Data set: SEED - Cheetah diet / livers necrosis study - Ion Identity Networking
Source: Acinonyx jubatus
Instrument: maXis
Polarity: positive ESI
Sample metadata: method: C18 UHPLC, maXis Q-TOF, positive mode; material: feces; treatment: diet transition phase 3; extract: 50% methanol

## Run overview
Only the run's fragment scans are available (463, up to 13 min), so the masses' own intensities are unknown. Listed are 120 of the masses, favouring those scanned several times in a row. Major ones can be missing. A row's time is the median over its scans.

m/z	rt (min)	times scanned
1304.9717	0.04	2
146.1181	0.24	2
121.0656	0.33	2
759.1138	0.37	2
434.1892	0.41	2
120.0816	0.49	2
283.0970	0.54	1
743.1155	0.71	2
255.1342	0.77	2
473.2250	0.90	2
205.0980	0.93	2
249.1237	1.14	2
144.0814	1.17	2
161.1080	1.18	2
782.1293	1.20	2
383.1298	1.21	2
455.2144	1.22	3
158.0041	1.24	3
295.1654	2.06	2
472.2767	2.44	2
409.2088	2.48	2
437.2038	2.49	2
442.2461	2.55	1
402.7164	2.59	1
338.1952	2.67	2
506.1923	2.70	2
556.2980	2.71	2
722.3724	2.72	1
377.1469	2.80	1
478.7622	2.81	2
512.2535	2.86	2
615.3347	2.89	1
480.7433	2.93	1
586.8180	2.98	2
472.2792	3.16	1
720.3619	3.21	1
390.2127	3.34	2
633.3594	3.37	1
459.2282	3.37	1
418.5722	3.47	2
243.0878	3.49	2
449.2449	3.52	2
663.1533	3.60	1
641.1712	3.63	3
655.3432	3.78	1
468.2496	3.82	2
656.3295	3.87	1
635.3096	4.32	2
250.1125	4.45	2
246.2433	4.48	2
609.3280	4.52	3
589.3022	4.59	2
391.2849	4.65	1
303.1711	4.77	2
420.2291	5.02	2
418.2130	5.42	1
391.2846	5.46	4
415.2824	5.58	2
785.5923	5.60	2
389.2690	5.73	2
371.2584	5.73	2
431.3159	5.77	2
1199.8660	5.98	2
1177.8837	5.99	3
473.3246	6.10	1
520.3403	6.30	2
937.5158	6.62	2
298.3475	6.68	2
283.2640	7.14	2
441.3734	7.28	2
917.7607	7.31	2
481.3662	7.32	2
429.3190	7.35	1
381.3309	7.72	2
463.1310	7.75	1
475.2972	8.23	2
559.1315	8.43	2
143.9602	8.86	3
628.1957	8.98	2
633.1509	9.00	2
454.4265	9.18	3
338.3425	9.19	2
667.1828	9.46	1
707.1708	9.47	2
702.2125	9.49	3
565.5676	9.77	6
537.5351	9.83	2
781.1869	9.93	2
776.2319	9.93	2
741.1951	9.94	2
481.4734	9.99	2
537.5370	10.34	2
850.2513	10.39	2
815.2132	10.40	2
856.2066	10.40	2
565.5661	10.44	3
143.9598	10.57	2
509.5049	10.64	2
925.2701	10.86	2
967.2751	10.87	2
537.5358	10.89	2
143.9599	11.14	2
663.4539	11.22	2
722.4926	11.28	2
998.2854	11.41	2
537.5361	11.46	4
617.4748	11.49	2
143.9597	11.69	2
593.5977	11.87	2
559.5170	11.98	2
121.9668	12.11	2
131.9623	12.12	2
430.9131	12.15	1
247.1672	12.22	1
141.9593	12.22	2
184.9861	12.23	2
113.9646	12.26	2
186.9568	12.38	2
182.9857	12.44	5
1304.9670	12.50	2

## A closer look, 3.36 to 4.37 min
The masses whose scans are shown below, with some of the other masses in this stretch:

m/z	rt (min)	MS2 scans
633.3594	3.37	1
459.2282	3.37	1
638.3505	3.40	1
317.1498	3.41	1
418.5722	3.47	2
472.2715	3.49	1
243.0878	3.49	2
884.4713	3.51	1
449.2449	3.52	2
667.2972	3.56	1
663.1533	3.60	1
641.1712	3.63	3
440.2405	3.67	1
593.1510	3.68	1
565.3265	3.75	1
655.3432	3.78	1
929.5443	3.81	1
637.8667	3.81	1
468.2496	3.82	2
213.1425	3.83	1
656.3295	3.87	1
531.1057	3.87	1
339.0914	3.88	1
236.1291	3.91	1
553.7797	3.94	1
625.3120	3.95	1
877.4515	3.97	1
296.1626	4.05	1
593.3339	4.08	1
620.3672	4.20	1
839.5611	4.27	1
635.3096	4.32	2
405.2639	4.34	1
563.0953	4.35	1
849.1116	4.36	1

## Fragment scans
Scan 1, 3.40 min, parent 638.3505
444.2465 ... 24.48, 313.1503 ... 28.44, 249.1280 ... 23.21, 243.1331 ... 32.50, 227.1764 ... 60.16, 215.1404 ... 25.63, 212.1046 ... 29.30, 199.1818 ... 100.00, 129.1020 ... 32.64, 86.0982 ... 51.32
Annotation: No annotation.

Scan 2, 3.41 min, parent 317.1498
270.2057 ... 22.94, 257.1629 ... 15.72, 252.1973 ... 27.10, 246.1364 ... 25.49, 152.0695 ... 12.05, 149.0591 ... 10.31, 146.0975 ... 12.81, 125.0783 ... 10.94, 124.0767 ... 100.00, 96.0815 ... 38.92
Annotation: By mass alone: 146.0975 C10H12N+, 124.0767 C7H10NO+, 96.0815 C6H10N+.

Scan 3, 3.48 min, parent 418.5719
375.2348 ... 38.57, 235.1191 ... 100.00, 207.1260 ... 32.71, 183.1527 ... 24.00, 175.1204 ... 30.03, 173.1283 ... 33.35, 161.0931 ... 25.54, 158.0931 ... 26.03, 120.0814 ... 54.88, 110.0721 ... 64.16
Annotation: By mass alone: 120.0814 C8H10N+. Possible markers: 120.0814 (phenylalanine immonium).

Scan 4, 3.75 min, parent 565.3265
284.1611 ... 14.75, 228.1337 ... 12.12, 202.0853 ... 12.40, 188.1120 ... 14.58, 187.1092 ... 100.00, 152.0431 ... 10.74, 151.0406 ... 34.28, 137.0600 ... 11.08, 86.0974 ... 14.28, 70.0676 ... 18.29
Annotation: By mass alone: 86.0974 C5H12N+.

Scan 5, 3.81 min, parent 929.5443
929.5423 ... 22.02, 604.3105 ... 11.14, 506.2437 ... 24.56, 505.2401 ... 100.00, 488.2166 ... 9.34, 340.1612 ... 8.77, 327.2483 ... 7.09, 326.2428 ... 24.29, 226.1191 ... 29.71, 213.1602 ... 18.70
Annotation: Likely formula C45H72N10O11 ([M+H]+, ion C45H73N10O11+). (p = 0.74).
Annotated peaks: 929.5423 C45H73N10O11+ (precursor); 226.1191 C10H16N3O3+; 213.1602 C11H21N2O2+

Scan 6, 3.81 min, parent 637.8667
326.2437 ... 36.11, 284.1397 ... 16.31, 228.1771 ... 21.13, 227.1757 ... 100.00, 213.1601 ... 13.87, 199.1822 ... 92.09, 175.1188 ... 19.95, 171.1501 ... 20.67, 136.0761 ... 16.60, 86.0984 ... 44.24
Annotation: Not annotated.

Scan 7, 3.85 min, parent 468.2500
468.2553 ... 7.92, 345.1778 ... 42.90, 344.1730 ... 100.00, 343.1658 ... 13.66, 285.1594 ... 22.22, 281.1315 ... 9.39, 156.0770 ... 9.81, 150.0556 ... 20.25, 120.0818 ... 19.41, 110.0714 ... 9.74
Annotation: By mass alone: 156.0770 C6H10N3O2+, 120.0818 C8H10N+, 110.0714 C5H8N3+. Possible markers: 120.0818 (phenylalanine immonium).

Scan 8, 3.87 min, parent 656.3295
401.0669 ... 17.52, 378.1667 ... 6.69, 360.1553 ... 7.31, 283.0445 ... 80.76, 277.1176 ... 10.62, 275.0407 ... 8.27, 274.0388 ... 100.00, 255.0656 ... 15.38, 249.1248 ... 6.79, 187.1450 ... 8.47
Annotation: Likely formula C33H45N5O9 ([M+H]+, ion C33H46N5O9+). A better scan would help confirm this. (p = 0.88).
Annotated peaks: 378.1667 C18H24N3O6+; 360.1553 C18H22N3O5+; 255.0656 C15H11O4+; 249.1248 C13H17N2O3+; 187.1450 C9H19N2O2+
Ranked candidates for C33H45N5O9 [M+H]+: CCC(C)C(NC(=O)C(NC(=O)C(CCC(=O)O)NC(=O)C(N)Cc1ccccc1)C(C)O)C(=O)NC(Cc1ccccc1)C(=O)O (in silico) (0.10); CC(C)CC(NC(=O)C(NC(=O)C(CCC(=O)O)NC(=O)C(N)Cc1ccccc1)C(C)O)C(=O)NC(Cc1ccccc1)C(=O)O (in silico) (0.06); other (0.84)

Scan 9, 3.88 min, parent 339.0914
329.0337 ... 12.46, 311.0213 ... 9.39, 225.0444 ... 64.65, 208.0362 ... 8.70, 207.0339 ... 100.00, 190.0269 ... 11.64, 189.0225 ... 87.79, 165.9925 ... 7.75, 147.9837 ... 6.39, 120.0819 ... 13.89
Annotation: Likely siloxane background ion. (p = 0.95)

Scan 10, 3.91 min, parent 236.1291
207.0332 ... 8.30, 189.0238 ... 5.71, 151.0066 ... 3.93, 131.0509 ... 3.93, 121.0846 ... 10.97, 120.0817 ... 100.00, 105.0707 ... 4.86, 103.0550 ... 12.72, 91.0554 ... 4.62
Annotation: [M+H]+ of C13H17NO3; best candidate, uncertain: Phe-C4:0, CCCC(=O)NC(Cc1ccccc1)C(=O)O. (p = 0.56).
Annotated peaks: 120.0817 C8H10N+; 105.0707 C8H9+; 103.0550 C8H7+; 91.0554 C7H7+
Ranked candidates for C13H17NO3 [M+H]+: Phe-C4:0, CCCC(=O)NC(Cc1ccccc1)C(=O)O (0.56); 2-(2-methylpropanoylamino)-3-phenylpropanoic acid, CC(C)C(=O)NC(Cc1ccccc1)C(=O)O (0.06); other (0.38)

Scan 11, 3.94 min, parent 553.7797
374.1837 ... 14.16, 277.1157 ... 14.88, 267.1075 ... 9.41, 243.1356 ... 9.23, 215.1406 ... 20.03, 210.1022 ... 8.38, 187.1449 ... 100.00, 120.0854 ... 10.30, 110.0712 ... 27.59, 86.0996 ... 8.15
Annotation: By mass alone: 110.0712 C5H8N3+. Possible markers: 110.0712 (histidine immonium).

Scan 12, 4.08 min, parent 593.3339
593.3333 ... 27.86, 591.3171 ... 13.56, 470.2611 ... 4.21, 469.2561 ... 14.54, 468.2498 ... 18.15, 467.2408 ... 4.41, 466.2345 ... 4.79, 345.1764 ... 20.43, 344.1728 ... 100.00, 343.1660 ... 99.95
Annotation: Likely formula C33H44N4O6 ([M+H]+, ion C33H45N4O6+). (p = 0.88). Likely class: Tetrapyrroles and derivatives.
Annotated peaks: 593.3333 C33H45N4O6+ (precursor); 468.2498 C26H34N3O5+; 466.2345 C26H32N3O5+; 344.1728 C19H24N2O4+•; 343.1660 C19H23N2O4+
Ranked candidates for C33H44N4O6 [M+H]+: CCC1=C(C)C(=O)NC1CC1=NC(=Cc2[nH]c(CC3NC(=O)C(CC)C3C)c(C)c2CCC(=O)O)C(CCC(=O)O)=C1C (in silico) (0.12); CCC=C(C)C(Cc1[nH]c(C=C2N=C(CC3NC(=O)C(C)=C3CC)C(C)=C2CCC(=O)O)c(CCC(=O)O)c1C)NC=O (0.04); other (0.84)

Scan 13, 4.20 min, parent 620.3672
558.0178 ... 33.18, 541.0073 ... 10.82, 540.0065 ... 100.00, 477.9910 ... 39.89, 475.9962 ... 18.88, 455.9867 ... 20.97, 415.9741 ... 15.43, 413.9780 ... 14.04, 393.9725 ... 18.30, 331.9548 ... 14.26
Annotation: The ion is C31H50N5O8+. A better scan would help confirm this. Much of the strong signal is not assigned to this ion.

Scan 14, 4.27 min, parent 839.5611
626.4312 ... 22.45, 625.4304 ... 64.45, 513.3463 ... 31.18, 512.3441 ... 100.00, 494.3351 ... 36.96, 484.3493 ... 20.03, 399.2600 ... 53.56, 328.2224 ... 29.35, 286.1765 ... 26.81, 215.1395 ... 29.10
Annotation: Ion formula probably C48H80NaO10+. A better scan would help confirm this. (p = 0.67).
Annotated peaks: 399.2600 C18H39O9+
Ranked candidates for C24H40O5 [2M+Na]+: cholic acid, CC(CCC(=O)O)C1CCC2C3C(O)CC4CC(O)CCC4(C)C3CC(O)C12C (0.13); 3a,4b,12a-Trihydroxy-5b-cholanoic acid, CC(CCC(=O)O)C1CCC2C3CCC4C(O)C(O)CCC4(C)C3CC(O)C12C (0.03); other (0.84)

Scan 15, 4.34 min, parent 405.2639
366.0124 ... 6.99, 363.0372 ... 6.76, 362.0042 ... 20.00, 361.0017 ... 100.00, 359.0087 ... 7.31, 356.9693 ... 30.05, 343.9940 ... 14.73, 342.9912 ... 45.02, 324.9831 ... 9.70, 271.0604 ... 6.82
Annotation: Ion formula probably C24H37O5+. A better scan would help confirm this. Much of the strong signal is not assigned to this ion.

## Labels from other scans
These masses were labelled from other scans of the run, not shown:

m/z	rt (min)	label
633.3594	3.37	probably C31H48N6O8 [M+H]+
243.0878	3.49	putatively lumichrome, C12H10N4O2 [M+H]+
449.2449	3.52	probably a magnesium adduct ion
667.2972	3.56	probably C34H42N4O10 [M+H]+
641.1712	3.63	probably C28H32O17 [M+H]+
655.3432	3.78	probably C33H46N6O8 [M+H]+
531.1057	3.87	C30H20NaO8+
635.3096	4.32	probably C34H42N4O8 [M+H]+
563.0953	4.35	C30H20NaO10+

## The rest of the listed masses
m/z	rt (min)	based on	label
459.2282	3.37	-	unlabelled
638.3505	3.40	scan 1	unlabelled
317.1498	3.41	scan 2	unlabelled
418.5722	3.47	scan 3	unlabelled
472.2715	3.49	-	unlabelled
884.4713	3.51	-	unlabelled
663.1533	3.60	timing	probably [M+Na]+ of the molecule that gives 641.1712 (C28H32O17)
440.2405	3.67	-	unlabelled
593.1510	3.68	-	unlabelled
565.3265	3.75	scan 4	unlabelled
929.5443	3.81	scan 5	probably C45H72N10O11 [M+H]+
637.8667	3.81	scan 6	unlabelled
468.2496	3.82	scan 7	unlabelled
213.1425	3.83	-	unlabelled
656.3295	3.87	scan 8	probably C33H45N5O9 [M+H]+
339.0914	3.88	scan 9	probably a siloxane background ion
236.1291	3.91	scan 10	tentatively Phe-C4:0, C13H17NO3 [M+H]+
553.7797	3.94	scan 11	unlabelled
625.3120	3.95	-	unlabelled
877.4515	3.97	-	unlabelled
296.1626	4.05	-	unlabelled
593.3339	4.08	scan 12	probably C33H44N4O6 [M+H]+
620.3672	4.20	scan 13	probably C31H50N5O8+ (the spectrum may be mixed)
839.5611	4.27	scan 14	tentatively C48H80NaO10+
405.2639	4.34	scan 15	tentatively C24H37O5+ (the spectrum may be mixed)
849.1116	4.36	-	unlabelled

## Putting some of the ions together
- At 3.63 min, 2 masses probably come from one molecule, C28H32O17: 641.1712 [M+H]+ and 663.1533 [M+Na]+.